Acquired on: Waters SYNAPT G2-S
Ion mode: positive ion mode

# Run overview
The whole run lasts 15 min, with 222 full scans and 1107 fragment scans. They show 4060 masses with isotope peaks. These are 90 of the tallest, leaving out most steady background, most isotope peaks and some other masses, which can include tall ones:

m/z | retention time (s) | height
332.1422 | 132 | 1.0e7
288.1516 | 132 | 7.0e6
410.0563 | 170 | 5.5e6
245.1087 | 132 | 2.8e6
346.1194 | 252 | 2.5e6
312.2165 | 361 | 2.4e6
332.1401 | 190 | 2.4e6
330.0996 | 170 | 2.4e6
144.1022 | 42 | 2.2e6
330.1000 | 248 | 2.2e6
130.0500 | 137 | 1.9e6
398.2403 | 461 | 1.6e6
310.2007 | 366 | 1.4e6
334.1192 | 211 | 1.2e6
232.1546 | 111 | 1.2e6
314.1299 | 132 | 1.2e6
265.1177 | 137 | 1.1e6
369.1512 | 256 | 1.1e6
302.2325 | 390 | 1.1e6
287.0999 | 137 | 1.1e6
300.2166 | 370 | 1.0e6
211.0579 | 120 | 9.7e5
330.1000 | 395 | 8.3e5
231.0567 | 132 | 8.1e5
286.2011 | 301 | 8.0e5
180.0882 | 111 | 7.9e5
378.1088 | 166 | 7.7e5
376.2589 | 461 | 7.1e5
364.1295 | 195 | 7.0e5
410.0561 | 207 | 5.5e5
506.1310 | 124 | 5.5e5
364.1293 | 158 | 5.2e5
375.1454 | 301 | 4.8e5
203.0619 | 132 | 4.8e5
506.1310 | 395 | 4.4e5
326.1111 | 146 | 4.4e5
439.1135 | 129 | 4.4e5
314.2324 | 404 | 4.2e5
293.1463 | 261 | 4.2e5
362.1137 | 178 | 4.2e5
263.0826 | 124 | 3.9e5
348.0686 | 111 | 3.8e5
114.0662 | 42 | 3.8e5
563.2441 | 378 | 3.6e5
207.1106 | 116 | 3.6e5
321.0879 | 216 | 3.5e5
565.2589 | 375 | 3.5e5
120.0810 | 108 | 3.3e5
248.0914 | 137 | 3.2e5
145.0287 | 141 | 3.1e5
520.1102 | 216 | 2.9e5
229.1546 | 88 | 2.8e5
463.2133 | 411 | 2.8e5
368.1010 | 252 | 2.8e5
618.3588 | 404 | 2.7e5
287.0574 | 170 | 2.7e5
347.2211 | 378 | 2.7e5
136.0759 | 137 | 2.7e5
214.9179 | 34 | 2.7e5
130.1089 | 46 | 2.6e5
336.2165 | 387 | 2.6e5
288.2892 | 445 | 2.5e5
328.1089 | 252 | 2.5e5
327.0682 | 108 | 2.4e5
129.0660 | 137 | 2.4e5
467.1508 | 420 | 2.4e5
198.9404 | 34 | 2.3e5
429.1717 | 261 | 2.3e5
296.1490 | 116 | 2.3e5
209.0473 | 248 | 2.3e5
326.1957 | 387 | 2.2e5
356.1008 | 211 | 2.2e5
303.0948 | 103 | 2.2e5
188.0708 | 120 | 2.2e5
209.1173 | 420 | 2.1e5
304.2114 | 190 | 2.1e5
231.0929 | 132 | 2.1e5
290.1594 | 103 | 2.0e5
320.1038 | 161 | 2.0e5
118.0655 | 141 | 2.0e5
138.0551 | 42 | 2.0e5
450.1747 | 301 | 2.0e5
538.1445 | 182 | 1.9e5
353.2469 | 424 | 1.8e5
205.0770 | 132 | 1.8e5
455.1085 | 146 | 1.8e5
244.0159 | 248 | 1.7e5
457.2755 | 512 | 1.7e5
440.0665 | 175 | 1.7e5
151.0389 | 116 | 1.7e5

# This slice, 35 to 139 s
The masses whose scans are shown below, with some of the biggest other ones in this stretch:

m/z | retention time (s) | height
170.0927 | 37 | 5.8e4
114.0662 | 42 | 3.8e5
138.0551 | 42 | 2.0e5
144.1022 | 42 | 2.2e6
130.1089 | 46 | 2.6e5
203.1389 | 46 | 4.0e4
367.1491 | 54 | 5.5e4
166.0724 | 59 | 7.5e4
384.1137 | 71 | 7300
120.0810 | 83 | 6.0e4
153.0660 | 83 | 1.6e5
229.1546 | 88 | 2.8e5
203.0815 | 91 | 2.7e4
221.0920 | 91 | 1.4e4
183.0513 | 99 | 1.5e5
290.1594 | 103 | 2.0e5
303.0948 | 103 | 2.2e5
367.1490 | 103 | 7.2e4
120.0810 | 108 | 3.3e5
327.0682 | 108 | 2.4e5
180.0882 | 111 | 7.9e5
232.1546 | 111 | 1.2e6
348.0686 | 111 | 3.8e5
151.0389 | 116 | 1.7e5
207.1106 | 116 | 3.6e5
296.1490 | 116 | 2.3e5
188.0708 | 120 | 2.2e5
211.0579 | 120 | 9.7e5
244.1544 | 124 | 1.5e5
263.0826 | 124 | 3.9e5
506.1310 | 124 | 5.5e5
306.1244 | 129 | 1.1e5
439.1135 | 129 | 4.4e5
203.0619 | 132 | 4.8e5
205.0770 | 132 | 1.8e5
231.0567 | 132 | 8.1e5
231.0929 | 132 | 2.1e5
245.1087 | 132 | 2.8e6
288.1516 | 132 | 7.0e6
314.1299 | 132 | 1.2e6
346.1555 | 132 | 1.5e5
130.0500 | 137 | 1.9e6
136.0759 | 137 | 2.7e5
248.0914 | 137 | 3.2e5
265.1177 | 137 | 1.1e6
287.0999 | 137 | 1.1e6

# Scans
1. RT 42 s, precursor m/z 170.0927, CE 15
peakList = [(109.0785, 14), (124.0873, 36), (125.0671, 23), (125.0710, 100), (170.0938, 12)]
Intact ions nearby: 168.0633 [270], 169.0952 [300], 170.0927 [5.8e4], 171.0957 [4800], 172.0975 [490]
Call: Ion C7H12N3O2+, likely [M+H]+ of C7H11N3O2; structure open. Class: Carboxylic acids and derivatives.
Possible structures for C7H11N3O2 [M+H]+ (probability): 1-Methyl-L-histidine, Cn1cnc(CC(N)C(=O)O)c1 0.20; something else 0.80
Peak assignments: 170.0938 precursor; 125.0710 C6H9N2O+ loss of CH3NO; 124.0873 C6H10N3+ loss of CH2O2

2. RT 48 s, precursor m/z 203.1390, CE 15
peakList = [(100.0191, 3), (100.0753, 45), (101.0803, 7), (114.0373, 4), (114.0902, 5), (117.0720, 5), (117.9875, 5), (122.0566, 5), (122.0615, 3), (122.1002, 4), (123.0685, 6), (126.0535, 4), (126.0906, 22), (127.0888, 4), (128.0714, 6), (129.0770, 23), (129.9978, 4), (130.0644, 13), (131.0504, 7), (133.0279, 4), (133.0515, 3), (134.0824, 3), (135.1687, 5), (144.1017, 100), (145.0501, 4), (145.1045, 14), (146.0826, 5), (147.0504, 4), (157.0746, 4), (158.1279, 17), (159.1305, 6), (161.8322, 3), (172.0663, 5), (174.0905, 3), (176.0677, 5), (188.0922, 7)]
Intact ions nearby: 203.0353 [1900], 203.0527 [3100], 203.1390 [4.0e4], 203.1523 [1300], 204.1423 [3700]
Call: The ion is C9H19N2O3+.
Peak assignments: 146.0826 C6H12NO3+ loss of C3H7N; 144.1017 C7H14NO2+ loss of C2H5NO; 128.0714 C6H10NO2+ loss of C3H9NO; 126.0906 C7H12NO+ loss of C2H7NO2; 114.0902 C6H12NO+ loss of C3H7NO2; 100.0753 C5H10NO+

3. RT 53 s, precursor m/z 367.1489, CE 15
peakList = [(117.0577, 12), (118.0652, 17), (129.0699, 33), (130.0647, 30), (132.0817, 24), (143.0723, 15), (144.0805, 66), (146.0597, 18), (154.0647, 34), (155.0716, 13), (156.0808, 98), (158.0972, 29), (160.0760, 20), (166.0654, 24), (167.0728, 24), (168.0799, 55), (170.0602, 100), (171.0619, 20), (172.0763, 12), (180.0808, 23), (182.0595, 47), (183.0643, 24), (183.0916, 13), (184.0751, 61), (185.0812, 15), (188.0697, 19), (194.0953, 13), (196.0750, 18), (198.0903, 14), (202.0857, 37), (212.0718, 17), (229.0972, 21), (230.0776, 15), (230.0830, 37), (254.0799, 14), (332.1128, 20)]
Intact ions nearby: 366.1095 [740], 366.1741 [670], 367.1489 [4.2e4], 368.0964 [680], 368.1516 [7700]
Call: Tentative: 1-beta-D-Glucopyranosyl-L-tryptophan (C17H22N2O7, [M+H]+), NC(Cc1cn(C2OC(CO)C(O)C(O)C2O)c2ccccc12)C(=O)O, or a close isomer. Belongs to Nucleosides, nucleotides, and analogues > Nucleoside and nucleotide analogues.
Peak assignments: 332.1128 C17H18NO6+ loss of H2O + NH3; 230.0830 C13H12NO3+; 229.0972 C13H13N2O2+; 202.0857 C12H12NO2+; 198.0903 C13H12NO+; 196.0750 C13H10NO+; 194.0953 C14H12N+; 188.0697 C11H10NO2+; 184.0751 C12H10NO+; 183.0916 C12H11N2+; 182.0595 C12H8NO+; 180.0808 C13H10N+; 170.0602 C11H8NO+; 168.0799 C12H10N+; 166.0654 C12H8N+; 160.0760 C10H10NO+; 158.0972 C11H12N+; 156.0808 C11H10N+; 146.0597 C9H8NO+; 144.0805 C10H10N+; 132.0817 C9H10N+; 130.0647 C9H8N+; 129.0699 C10H9+; 118.0652 C8H8N+

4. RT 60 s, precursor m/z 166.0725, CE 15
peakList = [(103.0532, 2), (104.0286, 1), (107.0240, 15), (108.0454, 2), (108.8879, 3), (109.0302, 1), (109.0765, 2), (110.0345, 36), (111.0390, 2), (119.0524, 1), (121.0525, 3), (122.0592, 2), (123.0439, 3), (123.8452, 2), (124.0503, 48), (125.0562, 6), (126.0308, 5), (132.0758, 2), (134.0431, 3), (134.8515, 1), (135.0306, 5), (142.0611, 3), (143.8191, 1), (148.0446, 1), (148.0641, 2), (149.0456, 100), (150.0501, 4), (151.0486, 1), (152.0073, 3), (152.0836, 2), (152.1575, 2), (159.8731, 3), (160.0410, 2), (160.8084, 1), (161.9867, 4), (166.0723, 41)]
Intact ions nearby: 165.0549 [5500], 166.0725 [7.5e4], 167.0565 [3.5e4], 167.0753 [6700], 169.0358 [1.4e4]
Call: Ion C6H8N5O+, likely [M+H]+ of C6H7N5O; structure open. Class: Imidazopyrimidines.
Possible structures for C6H7N5O [M+H]+ (probability): 1-Methylguanine, Cn1c(N)nc2nc[nH]c2c1=O 0.28; 7-MeG, Cn1cnc2nc(N)nc(O)c21 0.06; 2-amino-9-methanidyl-1,9-dihydropurin-9-ium-6-one, [CH2-][NH+]1C=Nc2c1nc(N)[nH]c2=O 0.05; something else 0.61
Peak assignments: 166.0723 precursor; 149.0456 C6H5N4O+ loss of NH3; 135.0306 C5H3N4O+ loss of CH5N; 124.0503 C5H6N3O+ loss of CH2N2; 110.0345 C4H4N3O+ loss of C2H4N2; 107.0240 C5H3N2O+ loss of CH5N3

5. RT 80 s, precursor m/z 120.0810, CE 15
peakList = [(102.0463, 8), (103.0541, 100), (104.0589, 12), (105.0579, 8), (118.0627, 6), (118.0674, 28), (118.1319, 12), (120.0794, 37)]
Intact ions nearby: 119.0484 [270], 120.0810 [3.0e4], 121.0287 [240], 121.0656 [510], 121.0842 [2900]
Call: The ion is C8H10N+.
Peak assignments: 103.0541 C8H7+ loss of NH3

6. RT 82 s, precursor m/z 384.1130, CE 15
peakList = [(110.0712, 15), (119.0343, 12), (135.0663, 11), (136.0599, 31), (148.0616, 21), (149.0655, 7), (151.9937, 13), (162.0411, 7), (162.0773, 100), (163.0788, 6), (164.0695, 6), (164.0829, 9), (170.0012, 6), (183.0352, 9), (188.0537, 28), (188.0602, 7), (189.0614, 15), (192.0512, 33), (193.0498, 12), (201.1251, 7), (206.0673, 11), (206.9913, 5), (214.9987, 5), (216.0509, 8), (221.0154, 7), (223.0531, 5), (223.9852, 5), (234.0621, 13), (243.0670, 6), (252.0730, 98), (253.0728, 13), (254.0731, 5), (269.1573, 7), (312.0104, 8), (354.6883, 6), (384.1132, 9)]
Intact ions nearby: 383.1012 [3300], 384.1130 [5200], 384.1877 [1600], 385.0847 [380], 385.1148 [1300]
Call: Tentative: S-N6-succinyladenosine (C14H17N5O8, [M+H]+), O=C(O)CC(Nc1ncnc2c1ncn2C1OC(CO)C(O)C1O)C(=O)O, or a close isomer. Compound class: Purine nucleosides.
Peak assignments: 384.1132 precursor; 252.0730 C9H10N5O4+; 136.0599 C4H10NO4+

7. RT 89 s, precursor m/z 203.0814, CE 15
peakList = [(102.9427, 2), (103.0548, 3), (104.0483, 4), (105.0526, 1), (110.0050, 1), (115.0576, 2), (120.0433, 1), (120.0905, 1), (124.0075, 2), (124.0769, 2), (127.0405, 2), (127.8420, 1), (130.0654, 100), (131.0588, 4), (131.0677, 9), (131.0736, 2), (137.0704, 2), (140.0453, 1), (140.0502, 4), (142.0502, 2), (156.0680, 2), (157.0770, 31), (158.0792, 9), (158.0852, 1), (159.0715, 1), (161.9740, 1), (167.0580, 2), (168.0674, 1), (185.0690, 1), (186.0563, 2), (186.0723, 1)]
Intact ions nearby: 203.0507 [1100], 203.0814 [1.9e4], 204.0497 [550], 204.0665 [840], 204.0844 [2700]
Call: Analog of Indole-3-acetyl-L-alanine (CC(N=C(O)Cc1c[nH]c2ccccc12)C(=O)O); mass difference -44.0262, -C2H4O. (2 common, 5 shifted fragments) So [M+H]+ of C11H10N2O2. The link is tentative.
Peak assignments: 157.0770 C10H9N2+ loss of CH2O2; 130.0654 C9H8N+ loss of C2H3NO2

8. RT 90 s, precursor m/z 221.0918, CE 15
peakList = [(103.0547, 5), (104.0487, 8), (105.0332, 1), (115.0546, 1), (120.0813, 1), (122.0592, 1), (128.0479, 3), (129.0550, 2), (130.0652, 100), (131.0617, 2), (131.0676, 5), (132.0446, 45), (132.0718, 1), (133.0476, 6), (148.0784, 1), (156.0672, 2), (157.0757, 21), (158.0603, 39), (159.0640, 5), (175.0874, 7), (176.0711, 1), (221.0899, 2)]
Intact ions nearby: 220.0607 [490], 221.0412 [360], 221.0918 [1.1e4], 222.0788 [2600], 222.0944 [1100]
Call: Ion C11H13N2O3+, likely [M+H]+ of C11H12N2O3; structure open. Class: Indoles and derivatives.
Possible structures for C11H12N2O3 [M+H]+ (probability): Oxindolylalanine, NC(CC1C(=O)Nc2ccccc21)C(=O)O 0.39; 2-amino-3-(3-hydroxyindol-3-yl)propanoic acid, NC(CC1(O)C=Nc2ccccc21)C(=O)O 0.05; 2-(3-amino-2-oxo-3,4-dihydro-1H-quinolin-4-yl)acetic acid, NC1C(=O)Nc2ccccc2C1CC(=O)O 0.04; NC1CC2(O)C(O)c3ccccc3N2C1=O (in silico) 0.03; something else 0.49
Peak assignments: 221.0899 precursor; 175.0874 C10H11N2O+ loss of CH2O2; 158.0603 C10H8NO+ loss of CH5NO2; 157.0757 C10H9N2+ loss of CH2O2 + H2O; 132.0446 C8H6NO+ loss of C3H7NO2; 130.0652 C9H8N+ loss of C2H5NO3; 104.0487 C7H6N+; 103.0547 C8H7+

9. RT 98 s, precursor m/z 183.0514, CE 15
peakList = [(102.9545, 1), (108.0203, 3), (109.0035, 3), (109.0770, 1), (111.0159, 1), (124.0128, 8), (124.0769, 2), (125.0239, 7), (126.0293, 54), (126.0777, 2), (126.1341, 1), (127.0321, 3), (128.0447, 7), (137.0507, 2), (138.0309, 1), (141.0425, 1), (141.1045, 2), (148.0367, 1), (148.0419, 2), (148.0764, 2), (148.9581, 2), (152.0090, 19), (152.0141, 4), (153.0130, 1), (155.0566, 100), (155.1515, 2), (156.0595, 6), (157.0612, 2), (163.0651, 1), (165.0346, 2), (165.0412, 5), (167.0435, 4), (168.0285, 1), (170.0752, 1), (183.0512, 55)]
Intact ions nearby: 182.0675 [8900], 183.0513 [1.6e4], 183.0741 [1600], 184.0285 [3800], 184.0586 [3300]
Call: Ion C6H7N4O3+, likely [M+H]+ of C6H6N4O3; structure open. Class: Imidazopyrimidines.
Possible structures for C6H6N4O3 [M+H]+ (probability): 1-methyluric acid, Cn1c(=O)[nH]c2[nH]c(=O)[nH]c2c1=O 0.36; 3-methyl-4,9-dihydropurine-2,6,8-trione, CN1C(=O)NC(=O)C2=NC(=O)NC21 0.28; CN1C(=O)NC(=N)C(=NC=O)C1=O 0.17; 2-methoxy-7,9-dihydro-1H-purine-6,8-dione, COc1nc2[nH]c(=O)[nH]c2c(=O)[nH]1 0.08; something else 0.11
Peak assignments: 183.0512 precursor; 165.0412 C6H5N4O2+ loss of H2O; 155.0566 C5H7N4O2+ loss of CO; 128.0447 C4H6N3O2+ loss of C2HNO; 126.0293 C4H4N3O2+ loss of C2H3NO

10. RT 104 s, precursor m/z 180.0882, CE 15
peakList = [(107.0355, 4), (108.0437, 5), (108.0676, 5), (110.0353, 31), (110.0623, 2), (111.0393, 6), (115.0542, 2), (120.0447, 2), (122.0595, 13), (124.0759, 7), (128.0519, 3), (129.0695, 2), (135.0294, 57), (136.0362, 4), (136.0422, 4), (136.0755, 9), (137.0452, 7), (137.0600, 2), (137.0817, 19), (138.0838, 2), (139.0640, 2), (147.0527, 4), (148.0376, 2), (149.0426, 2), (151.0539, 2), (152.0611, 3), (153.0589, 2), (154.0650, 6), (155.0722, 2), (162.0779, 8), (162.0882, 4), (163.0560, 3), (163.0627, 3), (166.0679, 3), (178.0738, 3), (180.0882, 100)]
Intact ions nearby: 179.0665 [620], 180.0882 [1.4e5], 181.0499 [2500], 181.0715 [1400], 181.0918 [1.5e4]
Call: Ion C7H10N5O+, likely [M+H]+ of C7H9N5O; structure open.
Possible structures for C7H9N5O [M+H]+ (probability): CN(C)c1nc2nc[nH]c2c(=O)[nH]1 0.26; 8-(dimethylamino)-3,7-dihydropurin-2-one, CN(C)c1nc2[nH]c(=O)ncc2[nH]1 0.03; something else 0.71
Peak assignments: 180.0882 precursor; 163.0627 C7H7N4O+ loss of NH3; 162.0779 C7H8N5+ loss of H2O; 137.0817 C6H9N4+ loss of HNCO; 137.0452 C5H5N4O+ loss of C2H5N; 135.0294 C5H3N4O+ loss of C2H7N; 110.0353 C4H4N3O+ loss of C3H6N2; 107.0355 C4H3N4+ loss of C3H7NO

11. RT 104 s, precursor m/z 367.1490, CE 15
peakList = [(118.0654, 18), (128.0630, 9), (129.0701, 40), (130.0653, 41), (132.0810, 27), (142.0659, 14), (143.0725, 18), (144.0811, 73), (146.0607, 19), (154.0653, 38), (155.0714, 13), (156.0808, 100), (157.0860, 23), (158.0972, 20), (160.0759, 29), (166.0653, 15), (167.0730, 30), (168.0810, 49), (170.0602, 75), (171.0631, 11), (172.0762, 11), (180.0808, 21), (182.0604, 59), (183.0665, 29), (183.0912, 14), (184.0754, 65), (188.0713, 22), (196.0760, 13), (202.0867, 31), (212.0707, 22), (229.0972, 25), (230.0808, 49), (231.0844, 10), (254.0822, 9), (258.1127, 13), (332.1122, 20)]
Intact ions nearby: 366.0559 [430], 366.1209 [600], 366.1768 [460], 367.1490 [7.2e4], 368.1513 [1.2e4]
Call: Level 3: C17H22N2O7 | [M+H]+ | 1-beta-D-Glucopyranosyl-L-tryptophan or isomer | NC(Cc1cn(C2OC(CO)C(O)C(O)C2O)c2ccccc12)C(=O)O. Belongs to Nucleoside and nucleotide analogues.
Peak assignments: 332.1122 C17H18NO6+ loss of H2O + NH3; 258.1127 C15H16NO3+; 230.0808 C13H12NO3+; 229.0972 C13H13N2O2+; 202.0867 C12H12NO2+; 196.0760 C13H10NO+; 188.0713 C11H10NO2+; 184.0754 C12H10NO+; 183.0912 C12H11N2+; 182.0604 C12H8NO+; 180.0808 C13H10N+; 170.0602 C11H8NO+; 168.0810 C12H10N+; 166.0653 C12H8N+; 160.0759 C10H10NO+; 158.0972 C11H12N+; 156.0808 C11H10N+; 146.0607 C9H8NO+; 144.0811 C10H10N+; 132.0810 C9H10N+; 130.0653 C9H8N+; 129.0701 C10H9+; 118.0654 C8H8N+

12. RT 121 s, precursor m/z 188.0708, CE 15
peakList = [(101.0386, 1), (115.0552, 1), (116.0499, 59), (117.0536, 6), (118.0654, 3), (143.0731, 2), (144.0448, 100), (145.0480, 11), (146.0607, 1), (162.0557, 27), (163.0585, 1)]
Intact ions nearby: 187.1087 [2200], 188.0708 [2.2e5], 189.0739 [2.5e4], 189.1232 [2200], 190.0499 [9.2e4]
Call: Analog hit: Methyl indole-3-carboxylate | COC(=O)c1c[nH]c2ccccc12 | [M+H]+ | delta +12.0000 | +C. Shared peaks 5, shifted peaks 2. Ion C11H10NO2+, neutral C11H9NO2. Treat the relationship as a lead only.
Peak assignments: 162.0557 C9H8NO2+ loss of C2H2; 146.0607 C9H8NO+ loss of C2H2O; 144.0448 C9H6NO+ loss of C2H4O; 118.0654 C8H8N+ loss of C3H2O2; 116.0499 C8H6N+ loss of C3H4O2; 101.0386 C8H5+ loss of C3H5NO2

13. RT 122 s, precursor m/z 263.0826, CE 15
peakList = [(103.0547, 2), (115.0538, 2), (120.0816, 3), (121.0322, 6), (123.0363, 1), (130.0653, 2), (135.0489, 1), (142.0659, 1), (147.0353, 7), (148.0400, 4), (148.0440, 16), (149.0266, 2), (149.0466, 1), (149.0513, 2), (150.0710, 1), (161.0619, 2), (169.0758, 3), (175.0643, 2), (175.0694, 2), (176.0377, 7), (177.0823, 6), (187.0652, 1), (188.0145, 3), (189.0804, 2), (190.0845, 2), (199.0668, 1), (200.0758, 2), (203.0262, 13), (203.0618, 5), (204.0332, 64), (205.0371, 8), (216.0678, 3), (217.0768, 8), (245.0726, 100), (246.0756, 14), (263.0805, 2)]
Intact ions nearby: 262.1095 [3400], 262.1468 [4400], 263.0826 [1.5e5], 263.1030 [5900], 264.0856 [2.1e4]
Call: Ion C13H12FN2O3+, likely [M+H]+ of C13H11FN2O3; structure open. Class: Quinolines and derivatives.
Possible structures for C13H11FN2O3 [M+H]+ (probability): Nc1cc2c(cc1F)c(=O)c(C(=O)O)cn2C1CC1 0.23; Nc1c(F)ccc2c1c(=O)c(C(=O)O)cn2C1CC1 0.03; something else 0.74
Peak assignments: 263.0805 precursor; 245.0726 C13H10FN2O2+ loss of H2O; 217.0768 C12H10FN2O+ loss of CH2O2; 203.0618 C11H8FN2O+ loss of C2H4O2; 177.0823 C10H10FN2+ loss of C3H2O3; 147.0353 C8H4FN2+

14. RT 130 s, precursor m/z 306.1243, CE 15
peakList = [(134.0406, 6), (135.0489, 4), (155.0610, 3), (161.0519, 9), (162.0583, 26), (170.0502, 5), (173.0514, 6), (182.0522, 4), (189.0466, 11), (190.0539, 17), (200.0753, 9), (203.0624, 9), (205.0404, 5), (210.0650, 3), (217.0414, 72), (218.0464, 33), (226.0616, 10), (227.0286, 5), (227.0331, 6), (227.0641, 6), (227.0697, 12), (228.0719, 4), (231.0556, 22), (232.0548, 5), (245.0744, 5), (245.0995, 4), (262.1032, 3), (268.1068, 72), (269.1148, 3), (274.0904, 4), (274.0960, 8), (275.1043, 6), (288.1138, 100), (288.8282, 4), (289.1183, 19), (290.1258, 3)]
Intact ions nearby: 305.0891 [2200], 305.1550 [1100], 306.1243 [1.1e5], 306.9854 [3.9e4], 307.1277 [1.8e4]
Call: [M+H]+ of C15H16FN3O3; best candidate, uncertain: NCCNc1cc2c(cc1F)c(=O)c(C(=O)O)cn2C1CC1. Class: Quinolines and derivatives.
Possible structures for C15H16FN3O3 [M+H]+ (probability): NCCNc1cc2c(cc1F)c(=O)c(C(=O)O)cn2C1CC1 0.68; something else 0.32
Peak assignments: 288.1138 C15H15FN3O2+ loss of H2O; 268.1068 C15H14N3O2+; 245.0744 C13H10FN2O2+ loss of C2H7NO; 231.0556 C12H8FN2O2+ loss of C3H9NO; 227.0697 C14H11O3+ loss of CH6FN3; 217.0414 C11H6FN2O2+ loss of C4H11NO; 205.0404 C10H6FN2O2+; 203.0624 C11H8FN2O+; 173.0514 C10H6FN2+; 161.0519 C9H6FN2+; 134.0406 C8H5FN+

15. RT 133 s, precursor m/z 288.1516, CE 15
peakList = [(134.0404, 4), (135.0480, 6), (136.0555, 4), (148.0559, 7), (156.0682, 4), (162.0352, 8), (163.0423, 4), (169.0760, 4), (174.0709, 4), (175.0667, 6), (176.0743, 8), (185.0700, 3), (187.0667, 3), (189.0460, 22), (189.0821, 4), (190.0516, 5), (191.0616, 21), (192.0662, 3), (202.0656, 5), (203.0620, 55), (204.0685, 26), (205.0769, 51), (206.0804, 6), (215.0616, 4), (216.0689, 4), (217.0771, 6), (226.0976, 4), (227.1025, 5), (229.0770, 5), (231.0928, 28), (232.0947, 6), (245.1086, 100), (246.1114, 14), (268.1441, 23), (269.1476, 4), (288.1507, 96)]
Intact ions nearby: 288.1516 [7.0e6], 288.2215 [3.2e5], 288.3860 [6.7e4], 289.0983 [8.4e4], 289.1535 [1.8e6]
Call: [M+H]+ of C16H18FN3O, probably 1-cyclopropyl-6-fluoro-7-piperazin-1-ylquinolin-4-one, O=c1ccn(C2CC2)c2cc(N3CCNCC3)c(F)cc12.
Possible structures for C16H18FN3O [M+H]+ (probability): 1-cyclopropyl-6-fluoro-7-piperazin-1-ylquinolin-4-one, O=c1ccn(C2CC2)c2cc(N3CCNCC3)c(F)cc12 0.74; something else 0.26
Peak assignments: 288.1507 precursor; 268.1441 C16H18N3O+ loss of HF; 245.1086 C14H14FN2O+ loss of C2H5N; 231.0928 C13H12FN2O+ loss of C3H7N; 229.0770 C13H10FN2O+ loss of C3H9N; 217.0771 C12H10FN2O+ loss of C4H9N; 215.0616 C12H8FN2O+ loss of C4H11N; 205.0769 C11H10FN2O+ loss of C5H9N; 203.0620 C11H8FN2O+ loss of C5H11N; 202.0656 C12H9FNO+ loss of C4H10N2; 191.0616 C10H8FN2O+ loss of C6H11N; 189.0821 C11H10FN2+ loss of C5H9NO; 189.0460 C10H6FN2O+ loss of C6H13N; 175.0667 C10H8FN2+; 162.0352 C9H5FNO+; 148.0559 C9H7FN+; 134.0404 C8H5FN+

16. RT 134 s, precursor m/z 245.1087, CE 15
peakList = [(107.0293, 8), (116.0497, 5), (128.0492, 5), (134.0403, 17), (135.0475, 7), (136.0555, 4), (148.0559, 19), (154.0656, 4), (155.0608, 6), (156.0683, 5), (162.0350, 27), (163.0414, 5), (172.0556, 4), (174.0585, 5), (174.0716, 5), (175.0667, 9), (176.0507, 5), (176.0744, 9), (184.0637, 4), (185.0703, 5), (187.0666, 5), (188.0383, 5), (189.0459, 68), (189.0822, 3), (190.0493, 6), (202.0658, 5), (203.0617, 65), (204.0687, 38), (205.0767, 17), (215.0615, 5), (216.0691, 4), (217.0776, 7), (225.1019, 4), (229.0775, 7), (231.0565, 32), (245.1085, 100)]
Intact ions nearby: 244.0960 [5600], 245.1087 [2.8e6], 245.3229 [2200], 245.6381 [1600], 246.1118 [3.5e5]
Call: Comes out with scan 15, which has this ion among its fragments, so it may be a piece formed before the scan. Going by this scan only: Best ion formula, uncertain: C14H14FN2O+.
Peak assignments: 245.1085 precursor; 229.0775 C13H10FN2O+ loss of CH4; 225.1019 C14H13N2O+ loss of HF; 217.0776 C12H10FN2O+ loss of C2H4; 215.0615 C12H8FN2O+ loss of C2H6; 205.0767 C11H10FN2O+ loss of C3H4; 203.0617 C11H8FN2O+ loss of C3H6; 202.0658 C12H9FNO+ loss of C2H5N; 189.0822 C11H10FN2+ loss of C3H4O; 189.0459 C10H6FN2O+ loss of C4H8; 187.0666 C11H8FN2+ loss of C3H6O; 185.0703 C11H9N2O+ loss of C3H5F; 176.0507 C10H7FNO+ loss of C4H7N; 175.0667 C10H8FN2+ loss of C4H6O; 174.0716 C11H9FN+ loss of C3H5NO; 172.0556 C11H7FN+ loss of C3H7NO; 162.0350 C9H5FNO+ loss of C5H9N; 148.0559 C9H7FN+ loss of C5H7NO; 136.0555 C8H7FN+; 134.0403 C8H5FN+; 128.0492 C9H6N+; 107.0293 C7H4F+

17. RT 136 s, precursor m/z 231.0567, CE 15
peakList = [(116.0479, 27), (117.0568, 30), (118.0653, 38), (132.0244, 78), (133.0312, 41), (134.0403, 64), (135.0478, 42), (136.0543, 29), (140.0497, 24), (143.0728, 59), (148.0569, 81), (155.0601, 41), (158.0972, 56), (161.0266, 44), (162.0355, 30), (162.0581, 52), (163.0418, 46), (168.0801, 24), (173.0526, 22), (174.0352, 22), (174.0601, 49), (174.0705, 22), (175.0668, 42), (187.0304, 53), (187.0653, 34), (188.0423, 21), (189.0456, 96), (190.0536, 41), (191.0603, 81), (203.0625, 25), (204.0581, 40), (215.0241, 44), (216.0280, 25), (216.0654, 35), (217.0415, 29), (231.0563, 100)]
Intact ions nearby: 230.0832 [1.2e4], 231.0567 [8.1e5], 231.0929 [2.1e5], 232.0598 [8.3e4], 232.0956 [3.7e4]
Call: Precursor loses CO to 203.0625, C2H2O to 189.0456. No confident formula. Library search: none.

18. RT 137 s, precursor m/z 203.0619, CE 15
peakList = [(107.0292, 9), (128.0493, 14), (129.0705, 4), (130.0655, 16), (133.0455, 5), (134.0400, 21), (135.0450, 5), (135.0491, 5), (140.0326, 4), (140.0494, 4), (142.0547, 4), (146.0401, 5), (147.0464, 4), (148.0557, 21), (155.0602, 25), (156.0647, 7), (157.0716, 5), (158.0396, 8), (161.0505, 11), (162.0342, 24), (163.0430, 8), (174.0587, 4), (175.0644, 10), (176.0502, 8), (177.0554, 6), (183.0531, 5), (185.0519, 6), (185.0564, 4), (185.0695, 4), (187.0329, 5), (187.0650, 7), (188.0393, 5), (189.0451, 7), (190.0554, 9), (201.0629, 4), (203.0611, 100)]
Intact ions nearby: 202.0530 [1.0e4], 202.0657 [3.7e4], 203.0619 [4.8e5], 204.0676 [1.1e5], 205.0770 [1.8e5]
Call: Elutes with scan 15, which has this ion among its fragments, so it may be a piece broken off in the ion source. Without that clue: Precursor loses H2O to 185.0519, HCN to 176.0502, C2H2O to 161.0505, CH3NO to 158.0396. By mass alone: 129.0705 C10H9+, 128.0493 C9H6N+. Candidate ion formulas, none certain: C11H8FN2O+, score 0.08. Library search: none.

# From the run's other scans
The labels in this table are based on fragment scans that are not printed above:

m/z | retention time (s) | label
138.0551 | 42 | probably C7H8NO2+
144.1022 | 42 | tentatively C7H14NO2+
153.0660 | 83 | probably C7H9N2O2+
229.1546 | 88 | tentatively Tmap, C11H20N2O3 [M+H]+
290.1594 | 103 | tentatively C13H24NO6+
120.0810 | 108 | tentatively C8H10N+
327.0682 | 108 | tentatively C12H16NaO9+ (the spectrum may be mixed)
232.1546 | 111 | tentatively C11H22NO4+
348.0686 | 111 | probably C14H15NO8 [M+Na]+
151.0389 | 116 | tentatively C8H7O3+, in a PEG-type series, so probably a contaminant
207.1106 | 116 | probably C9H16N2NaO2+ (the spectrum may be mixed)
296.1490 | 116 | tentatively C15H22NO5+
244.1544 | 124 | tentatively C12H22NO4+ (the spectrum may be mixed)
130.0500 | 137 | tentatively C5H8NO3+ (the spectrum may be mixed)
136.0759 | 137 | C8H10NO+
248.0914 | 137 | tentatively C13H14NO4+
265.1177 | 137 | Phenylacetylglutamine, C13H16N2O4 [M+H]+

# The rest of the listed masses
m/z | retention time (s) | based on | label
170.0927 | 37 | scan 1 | probably C7H11N3O2 [M+H]+
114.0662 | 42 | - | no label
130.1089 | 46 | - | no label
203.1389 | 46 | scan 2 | C9H19N2O3+
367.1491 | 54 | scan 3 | tentatively 1-beta-D-Glucopyranosyl-L-tryptophan or an isomer, C17H22N2O7 [M+H]+
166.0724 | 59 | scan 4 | probably C6H7N5O [M+H]+
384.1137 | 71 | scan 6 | tentatively S-N6-succinyladenosine or an isomer, C14H17N5O8 [M+H]+
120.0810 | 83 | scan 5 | C8H10N+
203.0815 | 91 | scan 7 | probably C11H10N2O2 [M+H]+
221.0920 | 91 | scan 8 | probably C11H12N2O3 [M+H]+
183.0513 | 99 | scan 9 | probably C6H6N4O3 [M+H]+
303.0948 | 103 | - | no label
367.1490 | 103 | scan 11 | tentatively 1-beta-D-Glucopyranosyl-L-tryptophan or an isomer, C17H22N2O7 [M+H]+
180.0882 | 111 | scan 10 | probably C7H9N5O [M+H]+
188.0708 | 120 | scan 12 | probably C11H9NO2 [M+H]+
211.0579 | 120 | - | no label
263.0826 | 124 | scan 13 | probably C13H11FN2O3 [M+H]+
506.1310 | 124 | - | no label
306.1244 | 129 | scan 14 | tentatively NCCNc1cc2c(cc1F)c(=O)c(C(=O)O)cn2C1CC1, C15H16FN3O3 [M+H]+
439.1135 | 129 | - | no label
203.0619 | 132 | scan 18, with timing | probably an in-source fragment of the molecule that gives 288.1516 (C16H18FN3O)
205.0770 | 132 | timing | probably an in-source fragment of the molecule that gives 288.1516 (C16H18FN3O)
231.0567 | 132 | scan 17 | no label
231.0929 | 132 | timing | probably an in-source fragment of the molecule that gives 288.1516 (C16H18FN3O)
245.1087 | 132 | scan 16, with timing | C14H14FN2O+, probably an in-source fragment of the molecule that gives 288.1516 (C16H18FN3O)
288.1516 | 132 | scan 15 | likely 1-cyclopropyl-6-fluoro-7-piperazin-1-ylquinolin-4-one, C16H18FN3O [M+H]+
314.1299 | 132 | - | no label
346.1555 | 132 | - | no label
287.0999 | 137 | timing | probably [M+Na]+ of the molecule that gives 265.1177 (Phenylacetylglutamine)

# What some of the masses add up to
- At 132 s, 5 masses probably come from one molecule, likely 1-cyclopropyl-6-fluoro-7-piperazin-1-ylquinolin-4-one (C16H18FN3O): 288.1516 [M+H]+, 203.0619 fragment, 205.0770 fragment, 231.0929 fragment and 245.1087 fragment.
- At 137 s, 2 masses probably come from one molecule, Phenylacetylglutamine (C13H16N2O4): 265.1177 [M+H]+ and 287.0999 [M+Na]+.